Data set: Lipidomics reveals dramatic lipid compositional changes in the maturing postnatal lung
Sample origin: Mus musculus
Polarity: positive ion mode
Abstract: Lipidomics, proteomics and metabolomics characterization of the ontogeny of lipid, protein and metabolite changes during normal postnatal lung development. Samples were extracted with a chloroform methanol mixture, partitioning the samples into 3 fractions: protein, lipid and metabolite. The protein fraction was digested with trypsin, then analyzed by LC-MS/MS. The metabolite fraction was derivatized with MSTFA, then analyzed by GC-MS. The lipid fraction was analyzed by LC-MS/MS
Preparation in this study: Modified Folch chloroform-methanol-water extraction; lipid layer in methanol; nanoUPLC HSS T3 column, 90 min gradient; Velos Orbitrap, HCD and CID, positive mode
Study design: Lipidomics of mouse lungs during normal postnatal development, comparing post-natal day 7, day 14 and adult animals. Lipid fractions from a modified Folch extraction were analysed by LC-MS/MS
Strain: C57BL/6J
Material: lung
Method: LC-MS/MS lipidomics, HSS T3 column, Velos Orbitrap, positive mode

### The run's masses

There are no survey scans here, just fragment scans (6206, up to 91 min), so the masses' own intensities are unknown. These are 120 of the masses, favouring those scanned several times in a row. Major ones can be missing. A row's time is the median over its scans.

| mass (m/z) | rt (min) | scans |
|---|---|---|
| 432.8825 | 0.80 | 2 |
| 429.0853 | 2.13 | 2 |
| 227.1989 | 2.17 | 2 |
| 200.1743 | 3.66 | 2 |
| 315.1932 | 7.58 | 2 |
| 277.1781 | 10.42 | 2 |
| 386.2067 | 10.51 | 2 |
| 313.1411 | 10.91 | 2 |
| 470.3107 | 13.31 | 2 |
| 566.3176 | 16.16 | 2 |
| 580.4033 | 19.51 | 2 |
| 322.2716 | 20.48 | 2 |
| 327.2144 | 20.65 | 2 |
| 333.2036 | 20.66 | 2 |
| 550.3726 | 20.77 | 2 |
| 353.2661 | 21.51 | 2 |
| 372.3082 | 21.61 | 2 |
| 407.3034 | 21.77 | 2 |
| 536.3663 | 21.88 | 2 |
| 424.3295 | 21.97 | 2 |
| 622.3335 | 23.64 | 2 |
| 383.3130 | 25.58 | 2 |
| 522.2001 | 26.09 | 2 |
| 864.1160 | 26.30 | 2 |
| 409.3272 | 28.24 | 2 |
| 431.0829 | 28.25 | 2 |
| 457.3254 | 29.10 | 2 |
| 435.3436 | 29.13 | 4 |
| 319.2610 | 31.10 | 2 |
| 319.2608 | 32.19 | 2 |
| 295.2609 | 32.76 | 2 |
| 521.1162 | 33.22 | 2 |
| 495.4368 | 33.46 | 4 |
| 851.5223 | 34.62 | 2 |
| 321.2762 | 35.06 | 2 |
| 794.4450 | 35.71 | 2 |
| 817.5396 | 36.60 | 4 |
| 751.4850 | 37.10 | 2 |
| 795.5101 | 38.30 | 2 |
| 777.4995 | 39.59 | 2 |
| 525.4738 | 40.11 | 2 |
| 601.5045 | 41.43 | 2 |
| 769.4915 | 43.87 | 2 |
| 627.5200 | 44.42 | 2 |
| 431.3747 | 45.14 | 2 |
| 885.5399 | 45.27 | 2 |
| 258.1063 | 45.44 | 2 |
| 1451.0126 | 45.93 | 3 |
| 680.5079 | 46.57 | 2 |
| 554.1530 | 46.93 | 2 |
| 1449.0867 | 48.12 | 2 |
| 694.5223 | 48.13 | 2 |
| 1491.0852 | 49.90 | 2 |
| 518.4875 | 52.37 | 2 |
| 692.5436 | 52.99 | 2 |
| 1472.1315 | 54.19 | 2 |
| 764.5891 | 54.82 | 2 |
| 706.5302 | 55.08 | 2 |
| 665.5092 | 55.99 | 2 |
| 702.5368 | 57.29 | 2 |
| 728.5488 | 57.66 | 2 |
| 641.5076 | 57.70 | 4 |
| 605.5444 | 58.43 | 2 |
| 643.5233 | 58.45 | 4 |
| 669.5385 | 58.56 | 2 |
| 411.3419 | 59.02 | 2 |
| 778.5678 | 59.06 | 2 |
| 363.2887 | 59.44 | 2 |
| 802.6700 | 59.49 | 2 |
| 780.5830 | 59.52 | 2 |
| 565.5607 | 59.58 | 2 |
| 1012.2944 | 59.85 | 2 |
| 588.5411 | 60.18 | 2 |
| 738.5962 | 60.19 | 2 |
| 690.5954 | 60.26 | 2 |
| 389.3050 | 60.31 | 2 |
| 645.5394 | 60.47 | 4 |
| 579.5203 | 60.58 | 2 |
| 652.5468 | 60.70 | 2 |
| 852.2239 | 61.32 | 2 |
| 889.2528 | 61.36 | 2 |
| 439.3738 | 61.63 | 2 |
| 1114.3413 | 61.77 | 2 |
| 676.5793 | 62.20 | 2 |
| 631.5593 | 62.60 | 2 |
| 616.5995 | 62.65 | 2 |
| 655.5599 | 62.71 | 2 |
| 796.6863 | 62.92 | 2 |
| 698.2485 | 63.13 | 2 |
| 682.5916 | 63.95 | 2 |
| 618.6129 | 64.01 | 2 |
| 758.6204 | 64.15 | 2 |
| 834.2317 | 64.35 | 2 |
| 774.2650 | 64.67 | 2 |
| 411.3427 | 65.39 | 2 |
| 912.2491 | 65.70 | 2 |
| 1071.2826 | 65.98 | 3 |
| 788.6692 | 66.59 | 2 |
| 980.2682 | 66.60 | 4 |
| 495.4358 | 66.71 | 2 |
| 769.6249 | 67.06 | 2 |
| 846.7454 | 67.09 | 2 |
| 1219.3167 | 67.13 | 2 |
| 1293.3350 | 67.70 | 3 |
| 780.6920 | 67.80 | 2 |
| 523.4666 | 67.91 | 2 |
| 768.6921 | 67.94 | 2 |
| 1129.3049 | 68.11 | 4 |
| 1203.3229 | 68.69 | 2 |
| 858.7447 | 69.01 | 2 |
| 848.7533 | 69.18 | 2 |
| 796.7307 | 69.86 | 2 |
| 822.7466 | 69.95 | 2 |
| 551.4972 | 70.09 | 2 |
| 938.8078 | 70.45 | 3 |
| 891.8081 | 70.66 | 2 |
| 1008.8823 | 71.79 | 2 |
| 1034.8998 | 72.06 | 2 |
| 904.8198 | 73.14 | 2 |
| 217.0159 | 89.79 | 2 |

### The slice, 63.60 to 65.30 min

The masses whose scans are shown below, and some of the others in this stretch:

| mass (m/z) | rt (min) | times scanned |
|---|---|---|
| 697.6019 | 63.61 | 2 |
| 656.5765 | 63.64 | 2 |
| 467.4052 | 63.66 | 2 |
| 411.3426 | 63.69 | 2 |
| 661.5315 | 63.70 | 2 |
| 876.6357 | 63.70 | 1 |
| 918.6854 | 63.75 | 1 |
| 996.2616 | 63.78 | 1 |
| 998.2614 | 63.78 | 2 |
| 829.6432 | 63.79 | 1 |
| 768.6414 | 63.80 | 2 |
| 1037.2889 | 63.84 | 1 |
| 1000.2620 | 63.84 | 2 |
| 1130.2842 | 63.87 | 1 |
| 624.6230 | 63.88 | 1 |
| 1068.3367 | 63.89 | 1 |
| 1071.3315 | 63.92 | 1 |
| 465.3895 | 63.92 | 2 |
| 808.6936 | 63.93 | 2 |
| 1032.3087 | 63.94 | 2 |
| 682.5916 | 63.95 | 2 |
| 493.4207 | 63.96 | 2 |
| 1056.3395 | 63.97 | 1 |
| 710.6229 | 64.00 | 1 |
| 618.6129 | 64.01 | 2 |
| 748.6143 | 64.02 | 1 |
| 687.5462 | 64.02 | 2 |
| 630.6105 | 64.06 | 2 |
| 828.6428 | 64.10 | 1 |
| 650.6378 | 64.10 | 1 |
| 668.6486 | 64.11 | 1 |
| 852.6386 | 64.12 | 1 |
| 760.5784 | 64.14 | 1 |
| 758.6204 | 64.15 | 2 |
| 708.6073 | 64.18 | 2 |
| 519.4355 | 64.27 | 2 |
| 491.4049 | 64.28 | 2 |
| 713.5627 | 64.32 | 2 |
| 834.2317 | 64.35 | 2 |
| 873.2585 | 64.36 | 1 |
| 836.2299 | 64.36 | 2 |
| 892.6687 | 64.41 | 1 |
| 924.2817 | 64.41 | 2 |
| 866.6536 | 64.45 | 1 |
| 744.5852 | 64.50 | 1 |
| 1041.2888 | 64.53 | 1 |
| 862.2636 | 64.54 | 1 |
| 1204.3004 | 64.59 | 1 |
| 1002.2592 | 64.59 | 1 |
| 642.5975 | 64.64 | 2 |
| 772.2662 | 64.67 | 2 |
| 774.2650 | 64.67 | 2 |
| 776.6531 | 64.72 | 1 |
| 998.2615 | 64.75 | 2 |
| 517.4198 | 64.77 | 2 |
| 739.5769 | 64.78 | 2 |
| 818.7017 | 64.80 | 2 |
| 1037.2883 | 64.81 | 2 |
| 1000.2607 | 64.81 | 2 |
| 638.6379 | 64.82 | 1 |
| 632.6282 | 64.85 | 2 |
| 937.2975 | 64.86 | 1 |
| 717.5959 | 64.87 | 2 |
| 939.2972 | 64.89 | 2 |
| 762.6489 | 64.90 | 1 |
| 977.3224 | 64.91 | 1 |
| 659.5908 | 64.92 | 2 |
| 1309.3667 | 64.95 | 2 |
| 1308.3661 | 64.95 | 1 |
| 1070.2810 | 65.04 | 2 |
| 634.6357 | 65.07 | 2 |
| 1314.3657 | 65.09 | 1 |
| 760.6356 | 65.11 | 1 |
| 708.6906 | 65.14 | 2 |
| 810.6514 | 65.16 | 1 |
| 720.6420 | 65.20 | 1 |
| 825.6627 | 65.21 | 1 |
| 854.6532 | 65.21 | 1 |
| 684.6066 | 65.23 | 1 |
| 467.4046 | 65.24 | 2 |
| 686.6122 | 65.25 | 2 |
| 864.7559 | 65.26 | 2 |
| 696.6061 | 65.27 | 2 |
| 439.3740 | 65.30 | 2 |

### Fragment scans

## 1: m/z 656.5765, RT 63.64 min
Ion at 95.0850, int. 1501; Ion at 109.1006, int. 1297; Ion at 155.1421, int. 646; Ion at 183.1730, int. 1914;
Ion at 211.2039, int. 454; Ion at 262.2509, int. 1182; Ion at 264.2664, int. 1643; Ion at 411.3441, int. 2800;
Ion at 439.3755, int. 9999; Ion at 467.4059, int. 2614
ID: Level 3: TG 36:0 | C39H74O6 | [M+NH4]+.
Annotated peaks:
  95.0850 C7H11+
  109.1006 C8H13+
  155.1421 C10H19O+
  183.1730 C12H23O+
  211.2039 C14H27O+
  262.2509 C18H32N+
  264.2664 C18H34N+
  411.3441 C25H47O4+
  439.3755 C27H51O4+
  467.4059 C29H55O4+

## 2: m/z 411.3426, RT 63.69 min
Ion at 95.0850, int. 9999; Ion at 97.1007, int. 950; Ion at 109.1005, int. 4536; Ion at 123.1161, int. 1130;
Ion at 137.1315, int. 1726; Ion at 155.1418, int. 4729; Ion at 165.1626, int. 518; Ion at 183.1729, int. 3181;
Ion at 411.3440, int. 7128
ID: Best ion formula, uncertain: C25H47O4+.
Annotated peaks:
  95.0850 C7H11+
  97.1007 C7H13+
  109.1005 C8H13+
  123.1161 C9H15+
  137.1315 C10H17+
  155.1418 C10H19O+
  165.1626 C12H21+
  183.1729 C12H23O+
  411.3440 C25H47O4+ (precursor)

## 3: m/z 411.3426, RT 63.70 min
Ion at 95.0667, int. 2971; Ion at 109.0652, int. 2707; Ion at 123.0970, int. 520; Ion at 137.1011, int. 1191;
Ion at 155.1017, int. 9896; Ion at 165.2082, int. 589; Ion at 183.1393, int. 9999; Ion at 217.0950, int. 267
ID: Ion formula C25H47O4+; adduct and structure open. This scan alone may not settle the call.

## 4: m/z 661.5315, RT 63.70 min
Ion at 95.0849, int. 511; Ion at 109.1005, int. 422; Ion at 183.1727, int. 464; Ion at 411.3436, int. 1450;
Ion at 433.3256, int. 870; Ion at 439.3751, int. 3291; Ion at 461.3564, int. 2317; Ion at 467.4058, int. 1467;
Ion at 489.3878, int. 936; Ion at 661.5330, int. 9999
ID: Comes out with scan 1, and together they fit one molecule, C39H74O6, as [M+NH4]+ there and [M+Na]+ here. That would make the ion C39H74NaO6+.
Annotated peaks:
  95.0849 C7H11+
  109.1005 C8H13+
  183.1727 C12H23O+
  433.3256 C25H46NaO4+
  461.3564 C27H50NaO4+
  489.3878 C29H54NaO4+
  661.5330 C39H74NaO6+ (precursor)

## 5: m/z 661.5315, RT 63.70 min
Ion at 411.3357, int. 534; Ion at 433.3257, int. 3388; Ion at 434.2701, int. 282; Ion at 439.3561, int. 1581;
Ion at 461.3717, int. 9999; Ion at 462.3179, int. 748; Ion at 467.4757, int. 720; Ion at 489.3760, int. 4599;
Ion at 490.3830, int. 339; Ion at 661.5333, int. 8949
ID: Elutes with scan 1, and together they fit one molecule, C39H74O6, as [M+NH4]+ there and [M+Na]+ here. The ion is then C39H74NaO6+.

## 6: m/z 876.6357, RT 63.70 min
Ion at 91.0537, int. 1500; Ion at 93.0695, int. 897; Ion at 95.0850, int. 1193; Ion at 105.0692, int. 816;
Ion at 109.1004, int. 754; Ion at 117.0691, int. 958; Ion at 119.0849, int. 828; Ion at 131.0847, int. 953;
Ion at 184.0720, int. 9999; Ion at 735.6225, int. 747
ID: Ion formula C51H91NO8P+; adduct and structure open. Likely class: Glycerophospholipids.
Annotated peaks:
  91.0537 C7H7+
  93.0695 C7H9+
  95.0850 C7H11+
  105.0692 C8H9+
  109.1004 C8H13+
  117.0691 C9H9+
  119.0849 C9H11+
  131.0847 C10H11+
  184.0720 C5H15NO4P+

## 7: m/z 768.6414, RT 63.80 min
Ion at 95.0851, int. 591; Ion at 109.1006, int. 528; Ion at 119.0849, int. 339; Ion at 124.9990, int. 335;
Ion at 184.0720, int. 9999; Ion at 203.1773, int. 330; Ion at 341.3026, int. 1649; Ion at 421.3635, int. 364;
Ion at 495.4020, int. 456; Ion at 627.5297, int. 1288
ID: Low-mass fragments fit 109.1006 C8H13+, 95.0851 C7H11+.

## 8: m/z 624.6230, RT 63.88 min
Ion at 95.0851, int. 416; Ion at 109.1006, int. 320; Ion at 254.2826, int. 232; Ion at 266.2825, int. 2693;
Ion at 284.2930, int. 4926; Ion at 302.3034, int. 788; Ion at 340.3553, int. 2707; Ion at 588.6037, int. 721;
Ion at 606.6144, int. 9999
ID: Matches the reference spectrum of Cer 40:0;O2: C40H81NO3, ion [M+H]+. Belongs to ceramide.
Annotated peaks:
  95.0851 C7H11+
  109.1006 C8H13+
  254.2826 C17H36N+
  266.2825 C18H36N+
  284.2930 C18H38NO+
  302.3034 C18H40NO2+
  340.3553 C22H46NO+
  588.6037 C40H78NO+
  606.6144 C40H80NO2+

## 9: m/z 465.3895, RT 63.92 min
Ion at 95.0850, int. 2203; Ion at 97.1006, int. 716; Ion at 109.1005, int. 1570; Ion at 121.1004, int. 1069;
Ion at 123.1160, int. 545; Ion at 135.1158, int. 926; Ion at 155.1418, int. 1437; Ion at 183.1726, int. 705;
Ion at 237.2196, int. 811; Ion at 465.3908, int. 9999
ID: Best ion formula, uncertain: C29H53O4+.
Annotated peaks:
  95.0850 C7H11+
  97.1006 C7H13+
  109.1005 C8H13+
  121.1004 C9H13+
  123.1160 C9H15+
  135.1158 C10H15+
  155.1418 C10H19O+
  183.1726 C12H23O+
  237.2196 C16H29O+
  465.3908 C29H53O4+ (precursor)

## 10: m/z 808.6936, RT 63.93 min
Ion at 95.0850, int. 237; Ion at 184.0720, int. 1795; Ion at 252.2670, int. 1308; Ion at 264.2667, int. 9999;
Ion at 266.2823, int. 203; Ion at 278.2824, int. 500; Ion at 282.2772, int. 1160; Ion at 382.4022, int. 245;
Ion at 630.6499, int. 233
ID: Ion C49H94NO7+, likely [M+H-H2O]+ of C49H95NO8; structure open.
Annotated peaks:
  252.2670 C17H34N+
  264.2667 C18H34N+
  278.2824 C19H36N+
  282.2772 C18H36NO+

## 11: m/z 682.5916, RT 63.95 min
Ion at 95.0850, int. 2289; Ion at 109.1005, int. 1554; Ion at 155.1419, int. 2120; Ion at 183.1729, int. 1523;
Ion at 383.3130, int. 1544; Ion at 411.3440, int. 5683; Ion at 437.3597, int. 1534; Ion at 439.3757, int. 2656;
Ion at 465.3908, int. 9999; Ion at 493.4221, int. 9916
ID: triacylglycerol; TG 38:1; C41H76O6; [M+NH4]+. Only the total of carbons and double bonds is known.
Annotated peaks:
  95.0850 C7H11+
  109.1005 C8H13+
  155.1419 C10H19O+
  183.1729 C12H23O+
  383.3130 C23H43O4+
  411.3440 C25H47O4+
  437.3597 C27H49O4+
  439.3757 C27H51O4+
  465.3908 C29H53O4+
  493.4221 C31H57O4+

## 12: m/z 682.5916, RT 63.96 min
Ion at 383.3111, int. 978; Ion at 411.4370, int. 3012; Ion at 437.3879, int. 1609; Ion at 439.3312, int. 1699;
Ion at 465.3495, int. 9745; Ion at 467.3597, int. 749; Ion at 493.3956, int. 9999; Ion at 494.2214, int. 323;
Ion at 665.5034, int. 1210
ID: Ion formula C41H80NO6+; adduct and structure open. This scan alone may not settle the call. Some main peaks are unassigned, so the spectrum may be mixed.

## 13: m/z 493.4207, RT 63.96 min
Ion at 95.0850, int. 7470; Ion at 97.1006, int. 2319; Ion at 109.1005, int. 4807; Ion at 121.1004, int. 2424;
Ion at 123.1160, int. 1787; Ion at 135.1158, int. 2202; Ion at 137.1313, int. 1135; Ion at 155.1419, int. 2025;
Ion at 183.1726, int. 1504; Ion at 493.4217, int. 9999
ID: Ion formula C31H57O4+; adduct and structure open. Likely class: Glycerolipids.
Annotated peaks:
  95.0850 C7H11+
  97.1006 C7H13+
  109.1005 C8H13+
  121.1004 C9H13+
  123.1160 C9H15+
  135.1158 C10H15+
  137.1313 C10H17+
  155.1419 C10H19O+
  183.1726 C12H23O+
  493.4217 C31H57O4+ (precursor)

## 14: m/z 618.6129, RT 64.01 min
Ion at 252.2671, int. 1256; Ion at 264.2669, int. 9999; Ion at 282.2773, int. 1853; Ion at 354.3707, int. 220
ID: Level 3: Cer 18:1;O2/23:0 | C41H81NO3 | [M+H-H2O]+. Double-bond positions are not determined.
Annotated peaks:
  252.2671 C17H34N+
  264.2669 C18H34N+
  282.2773 C18H36NO+

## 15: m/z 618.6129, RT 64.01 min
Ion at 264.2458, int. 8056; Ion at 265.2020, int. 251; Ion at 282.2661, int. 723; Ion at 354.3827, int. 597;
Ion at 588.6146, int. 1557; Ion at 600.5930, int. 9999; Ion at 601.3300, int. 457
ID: Ion formula C41H80NO2+; adduct and structure open. This scan alone may not settle the call.

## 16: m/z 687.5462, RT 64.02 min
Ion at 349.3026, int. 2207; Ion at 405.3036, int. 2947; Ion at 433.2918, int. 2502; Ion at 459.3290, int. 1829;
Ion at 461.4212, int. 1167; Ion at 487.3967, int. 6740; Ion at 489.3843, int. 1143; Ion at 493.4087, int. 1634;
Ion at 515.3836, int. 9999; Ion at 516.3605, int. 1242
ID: Elutes with scan 11, and together they fit one molecule, C41H76O6, as [M+NH4]+ there and [M+Na]+ here. So this ion is probably C41H76NaO6+.

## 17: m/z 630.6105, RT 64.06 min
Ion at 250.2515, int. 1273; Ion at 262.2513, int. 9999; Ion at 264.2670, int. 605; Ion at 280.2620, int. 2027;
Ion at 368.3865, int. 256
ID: Tentatively the lipid Cer 42:2;O2 (C42H81NO3, [M+H-H2O]+).
Annotated peaks:
  250.2515 C17H32N+
  262.2513 C18H32N+
  264.2670 C18H34N+
  280.2620 C18H34NO+

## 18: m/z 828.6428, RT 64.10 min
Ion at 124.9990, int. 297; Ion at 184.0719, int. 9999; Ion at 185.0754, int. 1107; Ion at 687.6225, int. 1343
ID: Ion formula C47H91NO8P+; adduct and structure open. Likely class: Glycerophospholipids.
Annotated peaks:
  184.0719 C5H15NO4P+
  687.6225 C45H83O4+

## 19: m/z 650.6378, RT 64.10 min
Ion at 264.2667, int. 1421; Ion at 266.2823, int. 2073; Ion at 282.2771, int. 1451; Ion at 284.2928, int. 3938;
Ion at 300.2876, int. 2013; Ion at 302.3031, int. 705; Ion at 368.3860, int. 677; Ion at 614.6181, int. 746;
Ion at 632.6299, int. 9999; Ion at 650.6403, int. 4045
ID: Ion formula C42H84NO3+; adduct and structure open. Likely class: Sphingolipids.
Annotated peaks:
  264.2667 C18H34N+
  266.2823 C18H36N+
  282.2771 C18H36NO+
  284.2928 C18H38NO+
  300.2876 C18H38NO2+
  302.3031 C18H40NO2+
  368.3860 C24H50NO+
  614.6181 C42H80NO+
  632.6299 C42H82NO2+
  650.6403 C42H84NO3+ (precursor)

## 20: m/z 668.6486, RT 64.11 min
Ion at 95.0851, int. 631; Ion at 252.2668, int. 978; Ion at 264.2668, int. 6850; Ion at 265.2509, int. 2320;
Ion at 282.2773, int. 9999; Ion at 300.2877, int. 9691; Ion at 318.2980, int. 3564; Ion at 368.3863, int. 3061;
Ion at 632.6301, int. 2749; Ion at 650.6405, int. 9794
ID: Tentatively the lipid Cer 42:0;O3 (C42H85NO4, [M+H]+).
Annotated peaks:
  95.0851 C7H11+
  252.2668 C17H34N+
  264.2668 C18H34N+
  265.2509 C18H33O+
  282.2773 C18H36NO+
  300.2877 C18H38NO2+
  318.2980 C18H40NO3+
  368.3863 C24H50NO+
  632.6301 C42H82NO2+
  650.6405 C42H84NO3+

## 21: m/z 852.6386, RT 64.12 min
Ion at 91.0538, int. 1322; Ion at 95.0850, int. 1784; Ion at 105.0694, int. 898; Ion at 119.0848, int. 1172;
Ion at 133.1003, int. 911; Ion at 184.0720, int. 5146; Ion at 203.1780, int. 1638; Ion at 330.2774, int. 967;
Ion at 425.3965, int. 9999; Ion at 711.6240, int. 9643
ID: Ion formula C49H91NO8P+; adduct and structure open. Likely class: Glycerophospholipids.
Annotated peaks:
  91.0538 C7H7+
  95.0850 C7H11+
  105.0694 C8H9+
  119.0848 C9H11+
  133.1003 C10H13+
  184.0720 C5H15NO4P+
  203.1780 C15H23+
  330.2774 C22H36NO+
  425.3965 C27H53O3+
  711.6240 C47H83O4+

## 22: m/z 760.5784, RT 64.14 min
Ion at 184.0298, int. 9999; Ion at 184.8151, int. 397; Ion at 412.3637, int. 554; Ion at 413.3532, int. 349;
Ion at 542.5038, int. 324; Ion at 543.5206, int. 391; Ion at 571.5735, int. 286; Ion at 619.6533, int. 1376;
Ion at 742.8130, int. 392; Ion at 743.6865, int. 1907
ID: Ion formula C42H83NO8P+; adduct and structure open. Likely class: Glycerophospholipids.

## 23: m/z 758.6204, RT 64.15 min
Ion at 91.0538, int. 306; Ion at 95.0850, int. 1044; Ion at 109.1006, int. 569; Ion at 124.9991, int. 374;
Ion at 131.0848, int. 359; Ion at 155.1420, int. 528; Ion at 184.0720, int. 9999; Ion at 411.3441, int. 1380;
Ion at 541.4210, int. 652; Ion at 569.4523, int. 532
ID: Low-mass fragments fit 109.1006 C8H13+, 95.0850 C7H11+.

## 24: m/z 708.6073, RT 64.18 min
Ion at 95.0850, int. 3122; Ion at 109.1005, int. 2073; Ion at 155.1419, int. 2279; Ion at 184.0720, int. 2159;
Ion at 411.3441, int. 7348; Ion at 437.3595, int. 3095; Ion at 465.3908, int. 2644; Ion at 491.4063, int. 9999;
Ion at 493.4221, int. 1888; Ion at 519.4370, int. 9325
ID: triacylglycerol; TG 40:2; C43H78O6; [M+NH4]+. Only the total of carbons and double bonds is known.
Annotated peaks:
  95.0850 C7H11+
  109.1005 C8H13+
  155.1419 C10H19O+
  411.3441 C25H47O4+
  437.3595 C27H49O4+
  465.3908 C29H53O4+
  491.4063 C31H55O4+
  493.4221 C31H57O4+
  519.4370 C33H59O4+

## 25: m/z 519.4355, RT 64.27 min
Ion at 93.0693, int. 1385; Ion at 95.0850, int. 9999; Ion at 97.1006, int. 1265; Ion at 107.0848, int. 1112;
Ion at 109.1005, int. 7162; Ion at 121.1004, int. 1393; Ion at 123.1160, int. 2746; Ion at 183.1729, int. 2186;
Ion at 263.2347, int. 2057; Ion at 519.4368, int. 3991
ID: Ion C33H59O4+, likely [M+H-H2O]+ of C33H60O5; structure open. Likely class: Glycerolipids.
Annotated peaks:
  93.0693 C7H9+
  95.0850 C7H11+
  97.1006 C7H13+
  107.0848 C8H11+
  109.1005 C8H13+
  121.1004 C9H13+
  123.1160 C9H15+
  183.1729 C12H23O+
  263.2347 C18H31O+
  519.4368 C33H59O4+ (precursor)

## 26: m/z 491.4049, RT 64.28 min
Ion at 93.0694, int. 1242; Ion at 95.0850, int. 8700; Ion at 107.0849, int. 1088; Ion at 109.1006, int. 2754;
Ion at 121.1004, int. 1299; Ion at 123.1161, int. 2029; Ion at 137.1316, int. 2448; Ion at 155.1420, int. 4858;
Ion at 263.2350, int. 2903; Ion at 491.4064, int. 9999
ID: Ion C31H55O4+, likely [M+H-H2O]+ of C31H56O5; structure open. Likely class: Glycerolipids.
Annotated peaks:
  93.0694 C7H9+
  95.0850 C7H11+
  107.0849 C8H11+
  109.1006 C8H13+
  121.1004 C9H13+
  123.1161 C9H15+
  137.1316 C10H17+
  155.1420 C10H19O+
  263.2350 C18H31O+
  491.4064 C31H55O4+ (precursor)

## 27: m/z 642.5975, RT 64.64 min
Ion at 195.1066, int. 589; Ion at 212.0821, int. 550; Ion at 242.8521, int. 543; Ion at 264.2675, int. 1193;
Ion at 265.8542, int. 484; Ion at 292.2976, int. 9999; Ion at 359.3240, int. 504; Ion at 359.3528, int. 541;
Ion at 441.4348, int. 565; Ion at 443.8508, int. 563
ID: Ion formula C39H80NO5+; adduct and structure open. Likely class: Sphingolipids.
Annotated peaks:
  264.2675 C18H34N+
  292.2976 C20H38N+

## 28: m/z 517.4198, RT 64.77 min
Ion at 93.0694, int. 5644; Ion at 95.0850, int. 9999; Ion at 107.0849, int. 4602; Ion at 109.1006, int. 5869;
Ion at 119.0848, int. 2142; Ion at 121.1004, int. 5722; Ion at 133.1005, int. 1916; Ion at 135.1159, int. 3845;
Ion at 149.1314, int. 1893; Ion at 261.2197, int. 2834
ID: Ion formula C33H57O4+; adduct and structure open. Likely class: Glycerolipids.
Annotated peaks:
  93.0694 C7H9+
  95.0850 C7H11+
  107.0849 C8H11+
  109.1006 C8H13+
  119.0848 C9H11+
  121.1004 C9H13+
  133.1005 C10H13+
  135.1159 C10H15+
  149.1314 C11H17+
  261.2197 C18H29O+

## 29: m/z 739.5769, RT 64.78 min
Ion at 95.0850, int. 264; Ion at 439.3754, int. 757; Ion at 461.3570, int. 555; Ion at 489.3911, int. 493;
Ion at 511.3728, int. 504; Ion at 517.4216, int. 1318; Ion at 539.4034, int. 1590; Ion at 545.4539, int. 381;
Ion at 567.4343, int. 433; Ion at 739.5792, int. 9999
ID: Ion C45H80NaO6+, likely [M+Na]+ of C45H80O6; structure open. Likely class: Glycerolipids.
Annotated peaks:
  95.0850 C7H11+
  461.3570 C27H50NaO4+
  511.3728 C31H52NaO4+
  539.4034 C33H56NaO4+
  567.4343 C35H60NaO4+
  739.5792 C45H80NaO6+ (precursor)

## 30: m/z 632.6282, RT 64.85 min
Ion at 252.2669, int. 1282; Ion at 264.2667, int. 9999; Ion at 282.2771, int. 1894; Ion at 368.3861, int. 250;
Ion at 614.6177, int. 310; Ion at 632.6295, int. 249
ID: [M+H-H2O]+ of Cer 18:1;O2/24:0, C42H83NO3 (rule-based lipid annotation). Double-bond positions are not determined.
Annotated peaks:
  252.2669 C17H34N+
  264.2667 C18H34N+
  282.2771 C18H36NO+
  632.6295 C42H82NO2+ (precursor)

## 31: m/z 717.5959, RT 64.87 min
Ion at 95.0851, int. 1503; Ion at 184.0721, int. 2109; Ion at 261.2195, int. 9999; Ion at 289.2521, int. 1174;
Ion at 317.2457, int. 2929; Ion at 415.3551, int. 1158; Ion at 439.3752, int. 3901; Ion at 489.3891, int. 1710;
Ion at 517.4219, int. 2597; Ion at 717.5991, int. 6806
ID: Ion C45H81O6+, likely [M+H]+ of C45H80O6; structure open. Likely class: Glycerolipids.
Annotated peaks:
  95.0851 C7H11+
  261.2195 C18H29O+
  289.2521 C20H33O+
  317.2457 C21H33O2+
  415.3551 C28H47O2+
  439.3752 C27H51O4+
  489.3891 C31H53O4+
  517.4219 C33H57O4+
  717.5991 C45H81O6+ (precursor)

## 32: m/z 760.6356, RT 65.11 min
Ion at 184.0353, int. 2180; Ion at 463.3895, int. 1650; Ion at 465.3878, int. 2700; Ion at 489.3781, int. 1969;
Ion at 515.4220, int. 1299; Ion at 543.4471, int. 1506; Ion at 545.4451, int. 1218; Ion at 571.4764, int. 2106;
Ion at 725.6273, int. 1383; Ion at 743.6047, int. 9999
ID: Best ion formula, uncertain: C47H86NO6+.

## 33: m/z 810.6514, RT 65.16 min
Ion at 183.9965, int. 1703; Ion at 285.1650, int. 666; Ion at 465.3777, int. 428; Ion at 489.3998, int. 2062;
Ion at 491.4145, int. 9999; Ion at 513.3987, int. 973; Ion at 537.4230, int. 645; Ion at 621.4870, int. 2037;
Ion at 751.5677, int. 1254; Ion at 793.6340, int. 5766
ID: Best ion formula, uncertain: C51H88NO6+.
Annotated peaks:
  621.4870 C41H65O4+
  793.6340 C51H85O6+

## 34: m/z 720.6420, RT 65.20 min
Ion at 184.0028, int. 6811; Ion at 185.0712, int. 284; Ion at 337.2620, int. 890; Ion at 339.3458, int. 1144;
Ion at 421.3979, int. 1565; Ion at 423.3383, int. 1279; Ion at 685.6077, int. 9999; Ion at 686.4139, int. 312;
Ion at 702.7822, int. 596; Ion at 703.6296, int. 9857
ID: Best ion formula, uncertain: C45H86NO5+.

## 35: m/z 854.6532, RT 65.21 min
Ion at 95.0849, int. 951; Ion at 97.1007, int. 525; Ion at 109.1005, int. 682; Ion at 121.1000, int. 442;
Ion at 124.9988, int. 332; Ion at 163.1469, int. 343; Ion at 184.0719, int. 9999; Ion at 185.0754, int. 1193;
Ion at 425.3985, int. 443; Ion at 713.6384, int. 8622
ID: The ion is best explained as C49H93NO8P+.
Annotated peaks:
  95.0849 C7H11+
  97.1007 C7H13+
  109.1005 C8H13+
  121.1000 C9H13+
  184.0719 C5H15NO4P+
  713.6384 C47H85O4+

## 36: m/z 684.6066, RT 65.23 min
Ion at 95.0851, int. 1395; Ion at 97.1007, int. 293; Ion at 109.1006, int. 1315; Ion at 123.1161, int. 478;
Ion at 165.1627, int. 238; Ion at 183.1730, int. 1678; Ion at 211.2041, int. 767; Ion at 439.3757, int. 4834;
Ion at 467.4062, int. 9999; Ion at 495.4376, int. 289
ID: Level 3: TG 38:0 | C41H78O6 | [M+NH4]+.
Annotated peaks:
  95.0851 C7H11+
  109.1006 C8H13+
  123.1161 C9H15+
  183.1730 C12H23O+
  211.2041 C14H27O+
  439.3757 C27H51O4+
  467.4062 C29H55O4+

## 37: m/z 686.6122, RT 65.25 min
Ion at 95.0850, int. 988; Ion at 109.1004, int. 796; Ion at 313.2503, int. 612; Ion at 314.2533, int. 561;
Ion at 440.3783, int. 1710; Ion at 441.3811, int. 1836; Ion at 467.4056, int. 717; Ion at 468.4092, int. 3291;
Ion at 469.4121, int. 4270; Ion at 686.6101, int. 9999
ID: Low-mass fragments fit 109.1004 C8H13+, 95.0850 C7H11+.

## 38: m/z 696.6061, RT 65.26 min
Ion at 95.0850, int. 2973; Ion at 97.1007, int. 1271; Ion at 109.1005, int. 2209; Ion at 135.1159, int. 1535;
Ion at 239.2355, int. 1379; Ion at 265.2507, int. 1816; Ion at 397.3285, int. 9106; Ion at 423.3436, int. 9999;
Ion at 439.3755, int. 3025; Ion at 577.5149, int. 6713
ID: [M+NH4]+ of TG 39:1, C42H78O6 (rule-based lipid annotation).
Annotated peaks:
  95.0850 C7H11+
  97.1007 C7H13+
  109.1005 C8H13+
  135.1159 C10H15+
  239.2355 C16H31O+
  265.2507 C18H33O+
  397.3285 C24H45O4+
  423.3436 C26H47O4+
  439.3755 C27H51O4+
  577.5149 C37H69O4+

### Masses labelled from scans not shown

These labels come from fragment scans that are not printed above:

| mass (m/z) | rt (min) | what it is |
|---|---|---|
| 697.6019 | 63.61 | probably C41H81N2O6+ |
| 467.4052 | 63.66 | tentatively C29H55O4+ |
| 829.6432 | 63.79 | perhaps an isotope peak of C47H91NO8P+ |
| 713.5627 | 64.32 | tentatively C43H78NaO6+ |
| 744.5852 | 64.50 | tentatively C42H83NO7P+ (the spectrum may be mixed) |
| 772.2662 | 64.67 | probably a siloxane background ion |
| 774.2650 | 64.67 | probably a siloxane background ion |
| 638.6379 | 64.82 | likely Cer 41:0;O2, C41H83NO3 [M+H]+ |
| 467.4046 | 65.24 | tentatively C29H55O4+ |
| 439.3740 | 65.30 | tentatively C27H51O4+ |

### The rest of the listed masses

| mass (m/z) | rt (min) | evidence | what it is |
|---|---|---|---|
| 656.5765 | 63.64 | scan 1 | TG 36:0, C39H74O6 [M+NH4]+ |
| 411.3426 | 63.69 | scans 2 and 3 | tentatively C25H47O4+ |
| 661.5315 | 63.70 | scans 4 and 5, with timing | probably [M+Na]+ of the molecule that gives 656.5765 (TG 36:0) |
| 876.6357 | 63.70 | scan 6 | C51H91NO8P+ |
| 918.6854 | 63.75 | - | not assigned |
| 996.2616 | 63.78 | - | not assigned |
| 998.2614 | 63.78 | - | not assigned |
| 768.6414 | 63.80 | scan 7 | not assigned |
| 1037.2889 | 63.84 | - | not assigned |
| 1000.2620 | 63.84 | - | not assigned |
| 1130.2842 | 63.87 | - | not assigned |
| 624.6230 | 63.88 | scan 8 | putatively Cer 40:0;O2, C40H81NO3 [M+H]+ |
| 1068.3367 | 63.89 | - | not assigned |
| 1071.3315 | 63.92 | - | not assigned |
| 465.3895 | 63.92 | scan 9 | tentatively C29H53O4+ |
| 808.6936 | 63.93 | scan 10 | probably C49H95NO8 [M+H-H2O]+ |
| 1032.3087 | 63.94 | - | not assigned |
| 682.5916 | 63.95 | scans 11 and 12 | TG 38:1, C41H76O6 [M+NH4]+ |
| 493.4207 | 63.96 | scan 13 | C31H57O4+ |
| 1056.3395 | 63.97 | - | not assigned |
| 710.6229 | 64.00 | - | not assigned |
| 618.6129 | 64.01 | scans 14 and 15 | Cer 18:1;O2/23:0, C41H81NO3 [M+H-H2O]+ |
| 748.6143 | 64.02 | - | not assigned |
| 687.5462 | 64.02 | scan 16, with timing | probably [M+Na]+ of the molecule that gives 682.5916 (TG 38:1) |
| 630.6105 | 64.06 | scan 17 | tentatively Cer 42:2;O2, C42H81NO3 [M+H-H2O]+ |
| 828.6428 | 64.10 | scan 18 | C47H91NO8P+ |
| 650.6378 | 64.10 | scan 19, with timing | probably [M+H-H2O]+ of the molecule that gives 668.6486 (tentatively Cer 42:0;O3) |
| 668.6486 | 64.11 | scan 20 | tentatively Cer 42:0;O3, C42H85NO4 [M+H]+ |
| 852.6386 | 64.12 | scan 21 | C49H91NO8P+ |
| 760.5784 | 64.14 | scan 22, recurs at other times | C42H83NO8P+ (perhaps background, or a peak's tail) |
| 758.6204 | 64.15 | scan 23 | not assigned |
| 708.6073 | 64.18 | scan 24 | TG 40:2, C43H78O6 [M+NH4]+ |
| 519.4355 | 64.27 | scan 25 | probably C33H60O5 [M+H-H2O]+ |
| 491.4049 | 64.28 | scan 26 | probably C31H56O5 [M+H-H2O]+ |
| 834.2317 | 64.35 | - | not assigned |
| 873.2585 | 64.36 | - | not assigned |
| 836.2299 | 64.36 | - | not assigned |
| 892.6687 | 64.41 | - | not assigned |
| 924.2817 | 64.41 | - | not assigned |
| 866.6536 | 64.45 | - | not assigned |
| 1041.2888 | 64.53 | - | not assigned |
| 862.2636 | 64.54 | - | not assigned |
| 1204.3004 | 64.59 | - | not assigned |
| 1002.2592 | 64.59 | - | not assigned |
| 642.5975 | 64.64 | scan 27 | C39H80NO5+ |
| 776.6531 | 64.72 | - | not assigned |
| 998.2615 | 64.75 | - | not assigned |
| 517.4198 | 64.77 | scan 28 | C33H57O4+ |
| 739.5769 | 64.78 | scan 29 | probably C45H80O6 [M+Na]+ |
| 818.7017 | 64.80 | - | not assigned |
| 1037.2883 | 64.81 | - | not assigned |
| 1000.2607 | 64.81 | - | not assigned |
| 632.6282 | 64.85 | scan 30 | Cer 18:1;O2/24:0, C42H83NO3 [M+H-H2O]+ |
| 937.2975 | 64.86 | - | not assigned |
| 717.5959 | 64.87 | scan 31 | probably C45H80O6 [M+H]+ |
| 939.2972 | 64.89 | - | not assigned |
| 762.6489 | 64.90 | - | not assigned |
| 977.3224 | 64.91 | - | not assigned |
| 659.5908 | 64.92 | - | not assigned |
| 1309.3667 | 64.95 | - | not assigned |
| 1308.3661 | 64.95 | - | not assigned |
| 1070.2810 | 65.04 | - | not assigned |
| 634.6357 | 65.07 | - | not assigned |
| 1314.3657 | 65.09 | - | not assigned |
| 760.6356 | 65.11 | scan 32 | tentatively C47H86NO6+ |
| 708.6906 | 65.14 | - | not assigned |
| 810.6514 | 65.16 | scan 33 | tentatively C51H88NO6+ |
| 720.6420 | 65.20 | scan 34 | tentatively C45H86NO5+ |
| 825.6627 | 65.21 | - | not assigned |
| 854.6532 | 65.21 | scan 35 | C49H93NO8P+ |
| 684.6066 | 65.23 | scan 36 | TG 38:0, C41H78O6 [M+NH4]+ |
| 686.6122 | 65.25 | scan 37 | not assigned |
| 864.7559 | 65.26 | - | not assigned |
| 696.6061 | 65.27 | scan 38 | TG 39:1, C42H78O6 [M+NH4]+ |

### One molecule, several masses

- At 63.64 min, 2 masses probably come from one molecule, TG 36:0 (C39H74O6): 656.5765 [M+NH4]+ and 661.5315 [M+Na]+.
- At 63.95 min, 2 masses probably come from one molecule, TG 38:1 (C41H76O6): 682.5916 [M+NH4]+ and 687.5462 [M+Na]+.
- At 64.11 min, 2 masses probably come from one molecule, tentatively Cer 42:0;O3 (C42H85NO4): 668.6486 [M+H]+ and 650.6378 [M+H-H2O]+.